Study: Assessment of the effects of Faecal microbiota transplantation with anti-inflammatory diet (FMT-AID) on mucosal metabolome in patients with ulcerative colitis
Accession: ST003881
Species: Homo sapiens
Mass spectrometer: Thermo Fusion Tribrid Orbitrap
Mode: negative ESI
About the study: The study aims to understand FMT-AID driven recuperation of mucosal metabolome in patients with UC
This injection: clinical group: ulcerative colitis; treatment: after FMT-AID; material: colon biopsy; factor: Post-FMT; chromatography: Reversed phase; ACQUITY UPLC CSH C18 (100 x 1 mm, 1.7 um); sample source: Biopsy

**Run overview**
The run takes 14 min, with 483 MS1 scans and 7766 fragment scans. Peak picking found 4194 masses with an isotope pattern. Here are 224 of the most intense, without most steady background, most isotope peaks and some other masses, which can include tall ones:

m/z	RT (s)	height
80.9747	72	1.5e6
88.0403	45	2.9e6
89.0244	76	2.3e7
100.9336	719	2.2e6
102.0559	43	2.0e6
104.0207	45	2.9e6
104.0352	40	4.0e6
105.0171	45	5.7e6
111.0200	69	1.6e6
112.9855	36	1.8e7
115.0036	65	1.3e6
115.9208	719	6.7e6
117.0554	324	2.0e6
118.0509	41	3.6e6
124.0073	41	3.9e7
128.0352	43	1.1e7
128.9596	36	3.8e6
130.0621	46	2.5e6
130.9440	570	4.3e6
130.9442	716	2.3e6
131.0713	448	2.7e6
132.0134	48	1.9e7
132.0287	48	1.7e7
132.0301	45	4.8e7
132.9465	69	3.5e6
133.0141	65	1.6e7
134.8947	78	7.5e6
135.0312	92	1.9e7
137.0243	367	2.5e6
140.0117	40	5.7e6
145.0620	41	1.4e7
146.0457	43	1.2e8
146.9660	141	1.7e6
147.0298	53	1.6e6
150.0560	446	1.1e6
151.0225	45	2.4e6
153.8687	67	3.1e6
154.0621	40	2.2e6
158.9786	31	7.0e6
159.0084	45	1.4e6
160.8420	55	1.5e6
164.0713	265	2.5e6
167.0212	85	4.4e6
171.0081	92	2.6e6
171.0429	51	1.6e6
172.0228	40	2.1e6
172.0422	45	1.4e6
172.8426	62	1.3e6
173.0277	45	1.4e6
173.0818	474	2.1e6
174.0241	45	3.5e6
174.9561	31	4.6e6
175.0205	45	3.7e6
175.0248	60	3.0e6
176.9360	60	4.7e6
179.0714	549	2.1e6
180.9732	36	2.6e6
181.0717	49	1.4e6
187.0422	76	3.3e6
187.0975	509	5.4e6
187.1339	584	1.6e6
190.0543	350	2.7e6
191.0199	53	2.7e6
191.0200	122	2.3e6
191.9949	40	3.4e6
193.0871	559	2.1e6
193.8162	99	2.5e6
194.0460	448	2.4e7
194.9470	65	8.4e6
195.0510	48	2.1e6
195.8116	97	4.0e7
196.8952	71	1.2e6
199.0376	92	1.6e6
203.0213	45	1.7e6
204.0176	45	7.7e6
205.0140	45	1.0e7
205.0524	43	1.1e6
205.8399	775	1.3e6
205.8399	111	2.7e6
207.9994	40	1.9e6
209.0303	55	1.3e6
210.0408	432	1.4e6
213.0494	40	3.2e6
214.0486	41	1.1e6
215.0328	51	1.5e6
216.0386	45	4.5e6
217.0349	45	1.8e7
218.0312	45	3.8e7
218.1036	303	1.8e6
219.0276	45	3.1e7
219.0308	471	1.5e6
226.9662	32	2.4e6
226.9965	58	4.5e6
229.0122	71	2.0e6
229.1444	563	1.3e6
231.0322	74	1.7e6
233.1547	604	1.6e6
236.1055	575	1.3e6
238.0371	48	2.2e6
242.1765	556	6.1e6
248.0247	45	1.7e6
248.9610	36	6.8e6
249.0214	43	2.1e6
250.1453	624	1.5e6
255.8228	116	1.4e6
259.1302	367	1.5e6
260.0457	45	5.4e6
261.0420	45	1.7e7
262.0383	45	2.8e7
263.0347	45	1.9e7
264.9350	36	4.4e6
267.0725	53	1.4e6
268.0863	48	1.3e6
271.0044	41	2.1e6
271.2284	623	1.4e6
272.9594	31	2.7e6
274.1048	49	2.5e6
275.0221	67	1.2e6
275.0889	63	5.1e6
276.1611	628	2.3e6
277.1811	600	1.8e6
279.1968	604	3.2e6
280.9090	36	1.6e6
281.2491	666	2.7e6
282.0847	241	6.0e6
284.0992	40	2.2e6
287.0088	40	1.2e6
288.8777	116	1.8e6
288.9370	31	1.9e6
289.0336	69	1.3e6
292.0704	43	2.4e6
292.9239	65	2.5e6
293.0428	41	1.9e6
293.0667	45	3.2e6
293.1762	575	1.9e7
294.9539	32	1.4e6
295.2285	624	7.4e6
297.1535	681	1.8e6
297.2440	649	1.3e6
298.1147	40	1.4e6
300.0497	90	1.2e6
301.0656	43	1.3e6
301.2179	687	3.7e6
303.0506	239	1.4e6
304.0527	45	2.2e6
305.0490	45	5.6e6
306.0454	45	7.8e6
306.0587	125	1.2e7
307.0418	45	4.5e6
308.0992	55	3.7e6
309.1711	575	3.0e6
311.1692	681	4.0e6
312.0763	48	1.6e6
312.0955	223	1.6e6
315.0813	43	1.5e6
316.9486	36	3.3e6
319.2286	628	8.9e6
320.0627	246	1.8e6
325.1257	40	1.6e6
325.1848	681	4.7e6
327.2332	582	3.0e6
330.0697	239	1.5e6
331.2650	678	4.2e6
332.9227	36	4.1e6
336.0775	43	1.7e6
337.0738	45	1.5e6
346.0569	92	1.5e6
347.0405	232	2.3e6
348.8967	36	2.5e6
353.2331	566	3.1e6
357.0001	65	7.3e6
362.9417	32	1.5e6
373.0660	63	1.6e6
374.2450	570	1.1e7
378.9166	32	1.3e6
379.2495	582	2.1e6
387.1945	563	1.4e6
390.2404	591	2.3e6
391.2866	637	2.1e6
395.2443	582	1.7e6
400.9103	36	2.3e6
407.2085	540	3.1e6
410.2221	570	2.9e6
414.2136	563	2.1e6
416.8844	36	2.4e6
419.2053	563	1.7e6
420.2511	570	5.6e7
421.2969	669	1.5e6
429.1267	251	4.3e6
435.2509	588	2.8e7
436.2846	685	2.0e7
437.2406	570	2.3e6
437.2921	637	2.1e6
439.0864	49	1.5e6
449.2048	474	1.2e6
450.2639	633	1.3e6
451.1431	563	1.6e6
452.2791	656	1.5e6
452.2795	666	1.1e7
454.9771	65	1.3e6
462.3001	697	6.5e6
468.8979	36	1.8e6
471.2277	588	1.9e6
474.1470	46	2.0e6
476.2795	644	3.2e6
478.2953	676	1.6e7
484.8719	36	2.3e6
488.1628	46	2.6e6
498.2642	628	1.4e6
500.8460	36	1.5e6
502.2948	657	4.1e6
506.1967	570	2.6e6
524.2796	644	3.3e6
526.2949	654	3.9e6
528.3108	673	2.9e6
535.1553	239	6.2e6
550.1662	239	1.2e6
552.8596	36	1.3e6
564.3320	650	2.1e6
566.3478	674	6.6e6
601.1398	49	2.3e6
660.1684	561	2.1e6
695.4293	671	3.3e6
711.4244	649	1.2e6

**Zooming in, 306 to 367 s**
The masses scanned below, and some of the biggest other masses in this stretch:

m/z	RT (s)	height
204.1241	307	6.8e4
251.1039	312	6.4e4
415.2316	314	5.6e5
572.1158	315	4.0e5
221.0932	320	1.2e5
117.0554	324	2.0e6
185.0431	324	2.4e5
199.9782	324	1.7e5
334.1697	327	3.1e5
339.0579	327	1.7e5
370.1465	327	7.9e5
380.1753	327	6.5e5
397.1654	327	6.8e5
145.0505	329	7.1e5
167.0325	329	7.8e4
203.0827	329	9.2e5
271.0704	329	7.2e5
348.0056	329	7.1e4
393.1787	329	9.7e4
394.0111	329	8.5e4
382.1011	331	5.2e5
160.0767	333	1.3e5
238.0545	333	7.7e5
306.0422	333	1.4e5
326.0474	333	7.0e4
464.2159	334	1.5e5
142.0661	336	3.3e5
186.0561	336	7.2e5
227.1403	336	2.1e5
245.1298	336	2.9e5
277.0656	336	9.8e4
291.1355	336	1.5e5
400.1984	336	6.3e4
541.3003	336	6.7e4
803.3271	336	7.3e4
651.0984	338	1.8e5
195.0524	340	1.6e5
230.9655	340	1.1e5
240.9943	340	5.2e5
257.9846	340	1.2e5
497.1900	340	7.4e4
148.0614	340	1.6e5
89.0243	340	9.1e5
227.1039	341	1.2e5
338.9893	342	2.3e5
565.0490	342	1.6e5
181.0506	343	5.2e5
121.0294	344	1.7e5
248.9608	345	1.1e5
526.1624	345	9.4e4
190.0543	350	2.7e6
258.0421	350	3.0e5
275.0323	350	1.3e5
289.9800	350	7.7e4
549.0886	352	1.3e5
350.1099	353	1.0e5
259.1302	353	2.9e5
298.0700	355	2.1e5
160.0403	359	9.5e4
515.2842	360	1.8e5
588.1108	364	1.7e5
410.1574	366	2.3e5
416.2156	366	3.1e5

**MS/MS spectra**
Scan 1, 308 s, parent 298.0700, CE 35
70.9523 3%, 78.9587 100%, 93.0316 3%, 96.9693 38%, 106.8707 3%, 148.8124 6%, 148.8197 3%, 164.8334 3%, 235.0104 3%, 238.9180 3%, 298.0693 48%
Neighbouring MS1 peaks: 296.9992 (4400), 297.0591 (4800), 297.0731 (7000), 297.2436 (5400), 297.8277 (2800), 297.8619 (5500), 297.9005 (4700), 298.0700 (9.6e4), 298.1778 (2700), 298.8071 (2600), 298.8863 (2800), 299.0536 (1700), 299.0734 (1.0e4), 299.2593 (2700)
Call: Likely formula C9H18NO8P ([M-H]-, ion C9H17NO8P-).
Peak formulas, by exact mass: 78.9587: O3P-; 96.9693: H2O4P-; 298.0693: precursor
Ranked candidates for C9H18NO8P [M-H]-: O=C(O)C1CCCN1CC(O)C(O)COP(=O)(O)O (20%); Phosphopantothenic acid, CC(C)(COP(=O)(O)O)C(O)C(=O)NCCC(=O)O (20%); other (60%)

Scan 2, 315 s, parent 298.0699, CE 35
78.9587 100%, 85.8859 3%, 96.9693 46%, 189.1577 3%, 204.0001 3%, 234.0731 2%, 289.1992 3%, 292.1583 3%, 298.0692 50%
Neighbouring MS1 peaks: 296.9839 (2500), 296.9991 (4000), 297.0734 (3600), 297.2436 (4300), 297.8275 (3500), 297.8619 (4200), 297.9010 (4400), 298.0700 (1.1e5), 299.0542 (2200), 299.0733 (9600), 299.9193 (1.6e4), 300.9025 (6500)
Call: Ion formula C9H17NO8P-; adduct and structure open.
Peak formulas, by exact mass: 78.9587: O3P-; 96.9693: H2O4P-; 298.0692: precursor

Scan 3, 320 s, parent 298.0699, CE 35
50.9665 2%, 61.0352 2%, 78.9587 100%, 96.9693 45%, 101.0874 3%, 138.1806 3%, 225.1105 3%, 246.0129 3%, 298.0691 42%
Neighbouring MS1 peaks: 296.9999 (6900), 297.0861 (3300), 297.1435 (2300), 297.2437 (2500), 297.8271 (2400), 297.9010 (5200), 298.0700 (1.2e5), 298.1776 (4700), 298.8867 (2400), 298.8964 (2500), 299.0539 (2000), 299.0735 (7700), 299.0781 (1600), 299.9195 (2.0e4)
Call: Likely formula C9H18NO8P ([M-H]-, ion C9H17NO8P-).
Peak formulas, by exact mass: 78.9587: O3P-; 96.9693: H2O4P-; 298.0691: precursor
Ranked candidates for C9H18NO8P [M-H]-: Phosphopantothenic acid, CC(C)(COP(=O)(O)O)C(O)C(=O)NCCC(=O)O (46%); other (54%)

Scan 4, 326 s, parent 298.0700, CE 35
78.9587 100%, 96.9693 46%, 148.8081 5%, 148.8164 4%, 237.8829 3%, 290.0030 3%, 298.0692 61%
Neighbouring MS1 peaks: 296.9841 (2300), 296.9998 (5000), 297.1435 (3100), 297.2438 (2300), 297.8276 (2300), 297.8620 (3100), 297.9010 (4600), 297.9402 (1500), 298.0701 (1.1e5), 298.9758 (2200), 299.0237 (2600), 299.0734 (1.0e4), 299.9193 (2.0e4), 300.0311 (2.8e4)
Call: Likely formula C9H18NO8P ([M-H]-, ion C9H17NO8P-).
Peak formulas, by exact mass: 78.9587: O3P-; 96.9693: H2O4P-; 298.0692: precursor
Ranked candidates for C9H18NO8P [M-H]-: O=C(O)C1CCCN1CC(O)C(O)COP(=O)(O)O (20%); Phosphopantothenic acid, CC(C)(COP(=O)(O)O)C(O)C(=O)NCCC(=O)O (20%); other (60%)

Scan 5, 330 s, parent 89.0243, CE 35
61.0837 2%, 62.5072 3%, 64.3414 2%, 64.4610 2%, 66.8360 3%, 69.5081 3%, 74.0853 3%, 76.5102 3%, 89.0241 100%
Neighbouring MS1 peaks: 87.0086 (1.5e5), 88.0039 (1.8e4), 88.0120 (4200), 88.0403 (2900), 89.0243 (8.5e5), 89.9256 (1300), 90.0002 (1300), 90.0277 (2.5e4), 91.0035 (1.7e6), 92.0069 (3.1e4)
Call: Ion formula probably C3H5O3-. A better scan would help confirm this.

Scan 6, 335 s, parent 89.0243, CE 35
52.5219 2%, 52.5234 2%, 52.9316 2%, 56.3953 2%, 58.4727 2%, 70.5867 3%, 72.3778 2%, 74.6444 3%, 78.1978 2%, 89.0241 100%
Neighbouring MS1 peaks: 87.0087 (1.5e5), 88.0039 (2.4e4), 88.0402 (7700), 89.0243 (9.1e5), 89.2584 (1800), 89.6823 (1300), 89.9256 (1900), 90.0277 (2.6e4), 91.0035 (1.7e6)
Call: Ion formula C3H5O3-; adduct and structure open. A better scan would help confirm this.

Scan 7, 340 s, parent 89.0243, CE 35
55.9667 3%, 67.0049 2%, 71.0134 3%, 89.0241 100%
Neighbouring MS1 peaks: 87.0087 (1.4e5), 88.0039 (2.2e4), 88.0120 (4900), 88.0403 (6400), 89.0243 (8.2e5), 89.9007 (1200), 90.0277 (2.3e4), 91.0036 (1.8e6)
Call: Likely formula C3H6O3 ([M-H]-, ion C3H5O3-).

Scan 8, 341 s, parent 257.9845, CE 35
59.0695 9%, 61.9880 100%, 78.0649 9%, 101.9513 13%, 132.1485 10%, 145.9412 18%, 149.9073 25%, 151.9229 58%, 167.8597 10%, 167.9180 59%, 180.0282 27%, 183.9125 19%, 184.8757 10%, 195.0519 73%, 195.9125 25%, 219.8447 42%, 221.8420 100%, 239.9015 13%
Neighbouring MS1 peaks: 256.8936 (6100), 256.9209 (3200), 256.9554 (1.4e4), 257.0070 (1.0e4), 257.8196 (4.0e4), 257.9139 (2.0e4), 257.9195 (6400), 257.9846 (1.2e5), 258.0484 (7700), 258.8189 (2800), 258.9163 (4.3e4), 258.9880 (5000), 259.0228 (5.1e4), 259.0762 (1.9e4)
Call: Reads as inorganic or metal-containing ion.

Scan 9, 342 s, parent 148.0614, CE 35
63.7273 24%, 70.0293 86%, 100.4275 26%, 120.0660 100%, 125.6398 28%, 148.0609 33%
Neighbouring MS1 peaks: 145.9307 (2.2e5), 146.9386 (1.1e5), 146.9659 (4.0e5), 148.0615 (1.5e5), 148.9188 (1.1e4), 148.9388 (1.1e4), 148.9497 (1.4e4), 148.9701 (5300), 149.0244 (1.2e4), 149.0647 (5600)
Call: Ion formula probably C5H10NO4-.
Peak formulas, by exact mass: 70.0293: C3H4NO-; 120.0660: C4H10NO3-; 148.0609: precursor
Ranked candidates for C5H11NO4 [M-H]-: N-[1,3-dihydroxy-2-(hydroxymethyl)propan-2-yl]formamide, O=CNC(CO)(CO)CO (19%); N-(2,3,4-trihydroxybutyl)formamide, O=CNCC(O)C(O)CO (4%); other (77%)

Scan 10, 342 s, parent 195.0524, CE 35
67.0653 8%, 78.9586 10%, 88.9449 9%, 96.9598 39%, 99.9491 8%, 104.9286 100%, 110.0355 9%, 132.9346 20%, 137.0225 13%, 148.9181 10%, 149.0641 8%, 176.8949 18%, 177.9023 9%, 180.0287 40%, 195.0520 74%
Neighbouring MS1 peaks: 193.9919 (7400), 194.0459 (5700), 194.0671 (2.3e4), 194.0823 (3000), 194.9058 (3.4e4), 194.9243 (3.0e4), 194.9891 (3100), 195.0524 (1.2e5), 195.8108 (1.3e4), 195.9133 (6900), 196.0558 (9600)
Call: Ion formula probably C7H7N4O3-. A better scan would help confirm this. Much of the strong signal is not assigned to this ion.

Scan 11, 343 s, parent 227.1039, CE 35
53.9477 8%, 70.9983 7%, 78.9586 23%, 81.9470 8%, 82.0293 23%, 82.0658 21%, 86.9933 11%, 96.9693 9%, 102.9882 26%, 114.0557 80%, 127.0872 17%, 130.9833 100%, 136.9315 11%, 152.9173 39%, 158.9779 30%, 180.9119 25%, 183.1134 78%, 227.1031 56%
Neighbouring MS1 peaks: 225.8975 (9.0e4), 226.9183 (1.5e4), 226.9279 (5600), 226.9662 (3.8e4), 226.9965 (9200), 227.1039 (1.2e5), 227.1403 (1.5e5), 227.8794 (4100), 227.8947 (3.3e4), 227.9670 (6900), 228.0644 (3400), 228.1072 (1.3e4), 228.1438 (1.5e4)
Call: Likely formula C10H16N2O4 ([M-H]-, ion C10H15N2O4-). The spectrum may be mixed.

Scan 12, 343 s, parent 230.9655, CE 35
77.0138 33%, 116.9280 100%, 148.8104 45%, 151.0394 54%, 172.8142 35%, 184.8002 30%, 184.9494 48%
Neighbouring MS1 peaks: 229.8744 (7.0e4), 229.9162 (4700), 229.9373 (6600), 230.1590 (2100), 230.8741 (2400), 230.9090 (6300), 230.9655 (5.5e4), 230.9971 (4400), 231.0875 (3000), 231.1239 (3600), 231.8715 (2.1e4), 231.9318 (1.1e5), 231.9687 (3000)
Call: Reads as inorganic or metal-containing ion.

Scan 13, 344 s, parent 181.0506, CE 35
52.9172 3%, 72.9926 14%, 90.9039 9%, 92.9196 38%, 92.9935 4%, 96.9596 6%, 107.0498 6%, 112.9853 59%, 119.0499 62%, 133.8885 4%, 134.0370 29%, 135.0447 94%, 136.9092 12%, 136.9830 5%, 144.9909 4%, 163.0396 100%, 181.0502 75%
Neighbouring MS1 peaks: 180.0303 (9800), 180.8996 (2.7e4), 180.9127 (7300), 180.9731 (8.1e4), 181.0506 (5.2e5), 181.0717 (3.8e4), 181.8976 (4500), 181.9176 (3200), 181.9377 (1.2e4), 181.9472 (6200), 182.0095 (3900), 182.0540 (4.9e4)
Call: Ion formula C9H9O4-; adduct and structure open. Class: Phenylpropanoic acids.
Peak formulas, by exact mass: 72.9926: C2HO3-; 107.0498: C7H7O-; 119.0499: C8H7O-; 134.0370: C8H6O2-•; 135.0447: C8H7O2-; 163.0396: C9H7O3-; 181.0502: precursor

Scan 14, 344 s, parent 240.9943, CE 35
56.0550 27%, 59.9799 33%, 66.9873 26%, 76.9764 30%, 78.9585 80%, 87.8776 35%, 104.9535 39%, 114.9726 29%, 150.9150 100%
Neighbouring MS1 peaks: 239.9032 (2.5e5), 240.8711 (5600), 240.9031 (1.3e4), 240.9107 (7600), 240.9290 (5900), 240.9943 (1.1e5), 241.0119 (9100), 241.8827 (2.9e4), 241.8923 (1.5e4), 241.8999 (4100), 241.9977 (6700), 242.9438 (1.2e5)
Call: Reads as inorganic or metal-containing ion.

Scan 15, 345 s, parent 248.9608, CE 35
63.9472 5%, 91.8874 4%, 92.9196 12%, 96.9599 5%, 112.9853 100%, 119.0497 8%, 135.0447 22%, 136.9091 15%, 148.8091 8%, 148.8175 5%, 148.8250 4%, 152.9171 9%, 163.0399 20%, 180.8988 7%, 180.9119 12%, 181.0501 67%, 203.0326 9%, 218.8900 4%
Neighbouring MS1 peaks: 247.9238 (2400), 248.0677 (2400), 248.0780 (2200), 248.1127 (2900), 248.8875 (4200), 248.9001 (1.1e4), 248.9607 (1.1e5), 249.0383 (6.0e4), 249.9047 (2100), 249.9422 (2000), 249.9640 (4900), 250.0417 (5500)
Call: Reads as inorganic or metal-containing ion.

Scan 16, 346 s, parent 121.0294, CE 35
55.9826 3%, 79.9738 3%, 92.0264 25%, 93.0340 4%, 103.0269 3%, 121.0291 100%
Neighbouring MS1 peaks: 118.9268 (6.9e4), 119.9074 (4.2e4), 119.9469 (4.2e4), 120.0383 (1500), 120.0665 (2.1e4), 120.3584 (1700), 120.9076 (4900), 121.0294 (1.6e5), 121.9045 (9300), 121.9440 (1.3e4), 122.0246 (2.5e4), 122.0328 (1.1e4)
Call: Likely formula C7H6O2 ([M-H]-, ion C7H5O2-).
Peak formulas, by exact mass: 92.0264: C6H4O-•; 93.0340: C6H5O-; 121.0291: precursor
Ranked candidates for C7H6O2 [M-H]-: 4-hydroxybenzaldehyde, O=Cc1ccc(O)cc1 (48%); 3-Hydroxybenzaldehyde, O=Cc1cccc(O)c1 (11%); 2-Hydroxybenzaldehyde, O=Cc1ccccc1O (8%); other (33%)

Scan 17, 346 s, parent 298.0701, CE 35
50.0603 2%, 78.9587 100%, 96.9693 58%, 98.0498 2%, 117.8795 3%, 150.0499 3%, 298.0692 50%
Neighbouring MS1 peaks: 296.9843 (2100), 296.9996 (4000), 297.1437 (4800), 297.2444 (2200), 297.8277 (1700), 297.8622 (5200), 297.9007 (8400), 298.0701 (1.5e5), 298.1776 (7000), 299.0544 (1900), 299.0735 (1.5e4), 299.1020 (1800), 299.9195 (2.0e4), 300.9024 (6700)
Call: Ion formula C9H17NO8P-; adduct and structure open.
Peak formulas, by exact mass: 78.9587: O3P-; 96.9693: H2O4P-; 298.0692: precursor

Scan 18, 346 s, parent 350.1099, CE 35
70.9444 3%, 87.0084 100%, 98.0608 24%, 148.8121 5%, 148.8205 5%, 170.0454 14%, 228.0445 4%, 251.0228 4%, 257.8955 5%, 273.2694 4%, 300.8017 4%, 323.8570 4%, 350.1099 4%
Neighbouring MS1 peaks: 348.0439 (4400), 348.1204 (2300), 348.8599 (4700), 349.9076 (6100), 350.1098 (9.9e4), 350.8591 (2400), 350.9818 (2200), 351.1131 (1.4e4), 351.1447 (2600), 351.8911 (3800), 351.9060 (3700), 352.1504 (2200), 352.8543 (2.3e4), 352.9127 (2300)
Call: Likely formula C13H21NO10 ([M-H]-, ion C13H20NO10-).
Peak formulas, by exact mass: 87.0084: C3H3O3-; 98.0608: C5H8NO-; 170.0454: C7H8NO4-; 350.1099: precursor
Ranked candidates for C13H21NO10 [M-H]-: N-Acetyl-9-O-acetylneuraminic acid, CC(=O)NC1C(O)CC(O)(C(=O)O)OC1C(O)C(O)COC(C)=O (49%); 7-O-Acetyl-N-acetylneuraminic acid, CC(=O)NC1C(O)CC(O)(C(=O)O)OC1C(OC(C)=O)C(O)CO (11%); CC(=O)NC1C(OC(C)=O)CC(O)(C(=O)O)OC1C(O)C(O)CO (6%); CC(=O)NC1C(O)CC(O)(C(=O)O)OC1C(O)C(CO)OC(C)=O (4%); other (30%)

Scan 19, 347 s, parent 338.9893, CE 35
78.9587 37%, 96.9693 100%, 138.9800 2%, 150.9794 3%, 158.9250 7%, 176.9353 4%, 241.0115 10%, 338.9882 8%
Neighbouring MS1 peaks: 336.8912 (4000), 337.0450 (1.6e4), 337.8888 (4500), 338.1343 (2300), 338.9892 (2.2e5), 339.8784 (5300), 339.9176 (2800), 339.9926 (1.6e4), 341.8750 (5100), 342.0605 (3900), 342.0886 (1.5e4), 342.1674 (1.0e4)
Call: Likely formula C6H14O12P2 ([M-H]-, ion C6H13O12P2-). Class: Organooxygen compounds.
Peak formulas, by exact mass: 78.9587: O3P-; 96.9693: H2O4P-; 241.0115: C6H10O8P-; 338.9882: precursor

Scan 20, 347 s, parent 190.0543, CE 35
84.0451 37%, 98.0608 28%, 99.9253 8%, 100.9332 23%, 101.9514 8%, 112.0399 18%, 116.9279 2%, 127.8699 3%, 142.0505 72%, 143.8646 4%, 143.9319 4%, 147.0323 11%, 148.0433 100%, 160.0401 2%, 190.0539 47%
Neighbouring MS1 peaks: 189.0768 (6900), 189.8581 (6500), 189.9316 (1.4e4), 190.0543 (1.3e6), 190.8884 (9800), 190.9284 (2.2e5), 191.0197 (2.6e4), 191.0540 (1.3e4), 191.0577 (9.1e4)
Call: C7H13NO3S, seen as [M-H]-. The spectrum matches N-acetyl-dl-methionine, CSCCC(N=C(C)O)C(=O)O (MSI level 2).
Peak formulas, by exact mass: 84.0451: C4H6NO-; 98.0608: C5H8NO-; 112.0399: C5H6NO2-; 142.0505: C6H8NO3-; 148.0433: C5H10NO2S-; 190.0539: precursor

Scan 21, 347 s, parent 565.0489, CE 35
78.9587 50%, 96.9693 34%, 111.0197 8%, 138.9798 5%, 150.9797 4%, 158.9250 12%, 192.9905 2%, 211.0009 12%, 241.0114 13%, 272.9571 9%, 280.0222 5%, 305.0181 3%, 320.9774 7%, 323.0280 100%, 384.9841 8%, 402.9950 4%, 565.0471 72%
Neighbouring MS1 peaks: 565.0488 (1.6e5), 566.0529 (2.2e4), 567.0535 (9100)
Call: [M-H]-, C15H24N2O17P2, O=c1nc(O)ccn1C1OC(COP(=O)(O)OP(=O)(O)OC2OC(CO)C(O)C(O)C2O)C(O)C1O, Uridine diphosphate glucose [level 2] Isomers are not excluded.
Peak formulas, by exact mass: 78.9587: O3P-; 96.9693: H2O4P-; 111.0197: C4H3N2O2-; 138.9798: C2H4O5P-; 150.9797: C3H4O5P-; 211.0009: C5H8O7P-; 241.0114: C6H10O8P-; 280.0222: C8H11NO8P-; 320.9774: C6H11O11P2-; 384.9841: C9H11N2O11P2-; 565.0471: precursor

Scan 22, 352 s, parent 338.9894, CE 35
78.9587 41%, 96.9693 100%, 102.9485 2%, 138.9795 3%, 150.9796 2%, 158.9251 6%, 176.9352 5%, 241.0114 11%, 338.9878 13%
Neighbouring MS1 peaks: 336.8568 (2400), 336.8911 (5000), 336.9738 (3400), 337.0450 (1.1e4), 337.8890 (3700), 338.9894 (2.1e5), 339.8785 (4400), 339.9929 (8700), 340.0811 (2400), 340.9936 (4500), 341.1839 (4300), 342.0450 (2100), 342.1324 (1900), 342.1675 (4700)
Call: Likely formula C6H14O12P2 ([M-H]-, ion C6H13O12P2-).
Peak formulas, by exact mass: 78.9587: O3P-; 96.9693: H2O4P-; 241.0114: C6H10O8P-; 338.9878: precursor

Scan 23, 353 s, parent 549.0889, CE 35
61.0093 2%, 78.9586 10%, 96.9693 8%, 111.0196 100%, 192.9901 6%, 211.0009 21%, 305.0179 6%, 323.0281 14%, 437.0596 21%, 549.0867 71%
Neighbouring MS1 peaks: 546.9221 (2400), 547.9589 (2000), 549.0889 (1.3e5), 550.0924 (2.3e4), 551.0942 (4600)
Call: Ion formula C18H22N4O14P-; adduct and structure open.
Peak formulas, by exact mass: 78.9586: O3P-; 96.9693: H2O4P-; 111.0196: C4H3N2O2-; 192.9901: C5H6O6P-; 211.0009: C5H8O7P-; 323.0281: C9H12N2O9P-; 437.0596: C14H18N2O12P-; 549.0867: precursor

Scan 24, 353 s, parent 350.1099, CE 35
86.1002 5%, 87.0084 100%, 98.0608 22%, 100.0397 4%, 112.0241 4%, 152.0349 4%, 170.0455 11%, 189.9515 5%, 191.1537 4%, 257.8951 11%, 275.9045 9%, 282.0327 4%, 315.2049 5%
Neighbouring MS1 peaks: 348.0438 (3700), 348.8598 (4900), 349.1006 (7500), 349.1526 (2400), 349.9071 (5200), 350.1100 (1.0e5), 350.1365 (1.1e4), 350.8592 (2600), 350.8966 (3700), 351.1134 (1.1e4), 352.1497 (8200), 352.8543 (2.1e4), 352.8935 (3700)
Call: Likely formula C13H21NO10 ([M-H]-, ion C13H20NO10-).
Peak formulas, by exact mass: 87.0084: C3H3O3-; 98.0608: C5H8NO-; 100.0397: C4H6NO2-; 152.0349: C7H6NO3-; 170.0455: C7H8NO4-
Ranked candidates for C13H21NO10 [M-H]-: N-Acetyl-9-O-acetylneuraminic acid, CC(=O)NC1C(O)CC(O)(C(=O)O)OC1C(O)C(O)COC(C)=O (49%); 7-O-Acetyl-N-acetylneuraminic acid, CC(=O)NC1C(O)CC(O)(C(=O)O)OC1C(OC(C)=O)C(O)CO (11%); CC(=O)NC1C(OC(C)=O)CC(O)(C(=O)O)OC1C(O)C(O)CO (6%); CC(=O)NC1C(O)CC(O)(C(=O)O)OC1C(O)C(CO)OC(C)=O (4%); other (30%)

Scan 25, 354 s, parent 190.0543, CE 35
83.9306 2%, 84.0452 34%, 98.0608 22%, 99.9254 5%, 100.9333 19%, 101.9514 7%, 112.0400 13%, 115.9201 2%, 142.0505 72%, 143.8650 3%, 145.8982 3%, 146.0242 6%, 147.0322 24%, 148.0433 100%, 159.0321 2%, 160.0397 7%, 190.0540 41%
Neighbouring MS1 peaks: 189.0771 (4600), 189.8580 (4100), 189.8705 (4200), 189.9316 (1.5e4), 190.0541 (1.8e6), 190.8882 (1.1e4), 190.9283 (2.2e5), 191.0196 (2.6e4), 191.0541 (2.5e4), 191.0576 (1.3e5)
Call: Ion formula C7H12NO3S-; adduct and structure open.
Peak formulas, by exact mass: 84.0452: C4H6NO-; 98.0608: C5H8NO-; 112.0400: C5H6NO2-; 142.0505: C6H8NO3-; 148.0433: C5H10NO2S-; 190.0540: precursor

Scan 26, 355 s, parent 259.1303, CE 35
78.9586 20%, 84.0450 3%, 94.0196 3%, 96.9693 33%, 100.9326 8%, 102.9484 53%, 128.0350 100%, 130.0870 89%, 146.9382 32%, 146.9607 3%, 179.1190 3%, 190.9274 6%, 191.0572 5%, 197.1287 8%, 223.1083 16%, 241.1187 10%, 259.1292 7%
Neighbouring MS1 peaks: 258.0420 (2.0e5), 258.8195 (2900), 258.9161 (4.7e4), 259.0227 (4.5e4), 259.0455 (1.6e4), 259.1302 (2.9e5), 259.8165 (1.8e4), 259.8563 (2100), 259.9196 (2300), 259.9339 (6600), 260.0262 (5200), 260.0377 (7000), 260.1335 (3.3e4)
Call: Neutral formula C11H20N2O5 ([M-H]-); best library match gamma-Glutamylleucine, SMILES CC(C)CC(NC(=O)CCC(N)C(=O)O)C(=O)O. No standard was run, so an isomer is possible.
Peak formulas, by exact mass: 128.0350: C5H6NO3-; 130.0870: C6H12NO2-; 197.1287: C10H17N2O2-; 223.1083: C11H15N2O3-; 241.1187: C11H17N2O4-; 259.1292: precursor

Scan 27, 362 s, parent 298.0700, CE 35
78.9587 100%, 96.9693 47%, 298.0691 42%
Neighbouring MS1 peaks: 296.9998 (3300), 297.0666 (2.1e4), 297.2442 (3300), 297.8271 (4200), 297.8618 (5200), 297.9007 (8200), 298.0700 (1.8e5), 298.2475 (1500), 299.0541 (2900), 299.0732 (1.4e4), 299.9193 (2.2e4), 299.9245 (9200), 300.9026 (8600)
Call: Ion formula C9H17NO8P-; adduct and structure open.
Peak formulas, by exact mass: 78.9587: O3P-; 96.9693: H2O4P-; 298.0691: precursor

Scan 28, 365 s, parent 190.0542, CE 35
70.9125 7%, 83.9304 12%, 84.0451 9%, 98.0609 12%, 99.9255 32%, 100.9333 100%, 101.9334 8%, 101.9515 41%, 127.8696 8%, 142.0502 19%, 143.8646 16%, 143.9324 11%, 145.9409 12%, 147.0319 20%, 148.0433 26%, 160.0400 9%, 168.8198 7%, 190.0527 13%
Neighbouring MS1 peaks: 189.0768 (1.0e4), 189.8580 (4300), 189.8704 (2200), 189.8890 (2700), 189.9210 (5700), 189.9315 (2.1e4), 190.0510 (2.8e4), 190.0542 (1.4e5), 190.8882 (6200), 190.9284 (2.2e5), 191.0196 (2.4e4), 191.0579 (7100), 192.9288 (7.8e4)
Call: Probably not a sample metabolite as such: iron adduct ion, FeC6H16NO2-.

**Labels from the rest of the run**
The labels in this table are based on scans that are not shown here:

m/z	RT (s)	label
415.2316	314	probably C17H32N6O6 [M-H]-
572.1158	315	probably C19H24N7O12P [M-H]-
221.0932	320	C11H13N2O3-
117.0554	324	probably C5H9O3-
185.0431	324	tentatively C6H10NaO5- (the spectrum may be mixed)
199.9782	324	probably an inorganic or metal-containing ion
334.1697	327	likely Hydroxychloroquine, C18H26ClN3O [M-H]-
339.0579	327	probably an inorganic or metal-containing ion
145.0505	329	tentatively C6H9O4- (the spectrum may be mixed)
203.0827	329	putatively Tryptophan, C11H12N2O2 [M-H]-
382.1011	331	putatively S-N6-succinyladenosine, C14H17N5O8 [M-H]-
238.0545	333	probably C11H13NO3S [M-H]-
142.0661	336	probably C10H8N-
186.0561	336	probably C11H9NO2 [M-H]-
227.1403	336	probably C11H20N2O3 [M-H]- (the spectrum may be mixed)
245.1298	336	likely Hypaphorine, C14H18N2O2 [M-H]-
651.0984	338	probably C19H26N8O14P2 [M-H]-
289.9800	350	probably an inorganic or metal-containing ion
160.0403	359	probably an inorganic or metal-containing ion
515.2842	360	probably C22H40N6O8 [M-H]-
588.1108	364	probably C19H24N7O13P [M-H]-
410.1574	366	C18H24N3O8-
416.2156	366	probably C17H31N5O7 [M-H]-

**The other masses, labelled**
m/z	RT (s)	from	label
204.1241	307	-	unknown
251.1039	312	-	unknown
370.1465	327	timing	probably [M+Cl]- of the molecule that gives 334.1697 (likely Hydroxychloroquine)
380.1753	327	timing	probably [M+HCOO]- of the molecule that gives 334.1697 (likely Hydroxychloroquine)
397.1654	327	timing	probably [M+NO3]- of the molecule that gives 334.1697 (likely Hydroxychloroquine)
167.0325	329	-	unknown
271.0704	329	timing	probably [M-H+HCOONa]- of the molecule that gives 203.0827 (putatively Tryptophan)
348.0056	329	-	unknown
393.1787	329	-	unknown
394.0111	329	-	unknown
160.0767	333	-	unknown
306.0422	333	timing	probably [M-H+HCOONa]- of the molecule that gives 238.0545 (C11H13NO3S)
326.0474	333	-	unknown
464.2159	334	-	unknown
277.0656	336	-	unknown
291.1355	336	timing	probably [M+HCOO]- of the molecule that gives 245.1298 (likely Hypaphorine)
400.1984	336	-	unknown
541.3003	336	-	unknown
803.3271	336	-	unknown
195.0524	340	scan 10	tentatively C7H7N4O3- (the spectrum may be mixed)
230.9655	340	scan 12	probably an inorganic or metal-containing ion
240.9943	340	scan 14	probably an inorganic or metal-containing ion
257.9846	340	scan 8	probably an inorganic or metal-containing ion
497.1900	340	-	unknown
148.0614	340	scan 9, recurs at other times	tentatively C5H10NO4- (perhaps background, or a peak's tail)
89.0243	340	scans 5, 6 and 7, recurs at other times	probably C3H6O3 [M-H]- (perhaps background, or a peak's tail)
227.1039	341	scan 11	probably C10H16N2O4 [M-H]- (the spectrum may be mixed)
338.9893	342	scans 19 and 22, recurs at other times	probably C6H14O12P2 [M-H]- (perhaps background, or a peak's tail)
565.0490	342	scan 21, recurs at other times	putatively Uridine diphosphate glucose or an isomer, C15H24N2O17P2 [M-H]- (perhaps background, or a peak's tail)
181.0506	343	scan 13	C9H9O4-
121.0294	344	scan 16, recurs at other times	probably C7H6O2 [M-H]- (perhaps background, or a peak's tail)
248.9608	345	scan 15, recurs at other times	probably an inorganic or metal-containing ion (perhaps background, or a peak's tail)
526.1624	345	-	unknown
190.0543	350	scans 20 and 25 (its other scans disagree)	putatively N-acetyl-dl-methionine, C7H13NO3S [M-H]-
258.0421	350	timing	probably [M-H+HCOONa]- of the molecule that gives 190.0543 (putatively N-acetyl-dl-methionine)
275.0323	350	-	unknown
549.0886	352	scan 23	C18H22N4O14P-
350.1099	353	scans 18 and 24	probably C13H21NO10 [M-H]-
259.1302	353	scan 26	putatively gamma-Glutamylleucine or an isomer, C11H20N2O5 [M-H]-
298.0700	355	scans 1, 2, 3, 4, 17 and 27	probably C9H18NO8P [M-H]-

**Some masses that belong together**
- At 327 s, 4 masses probably come from one molecule, likely Hydroxychloroquine (C18H26ClN3O): 334.1697 [M-H]-, 380.1753 [M+HCOO]-, 370.1465 [M+Cl]- and 397.1654 [M+NO3]-.
- At 329 s, 2 masses probably come from one molecule, putatively Tryptophan (C11H12N2O2): 203.0827 [M-H]- and 271.0704 [M-H+HCOONa]-.
- At 333 s, 2 masses probably come from one molecule, C11H13NO3S: 238.0545 [M-H]- and 306.0422 [M-H+HCOONa]-.
- At 336 s, 2 masses probably come from one molecule, likely Hypaphorine (C14H18N2O2): 245.1298 [M-H]- and 291.1355 [M+HCOO]-.
- At 350 s, 2 masses probably come from one molecule, putatively N-acetyl-dl-methionine (C7H13NO3S): 190.0543 [M-H]- and 258.0421 [M-H+HCOONa]-.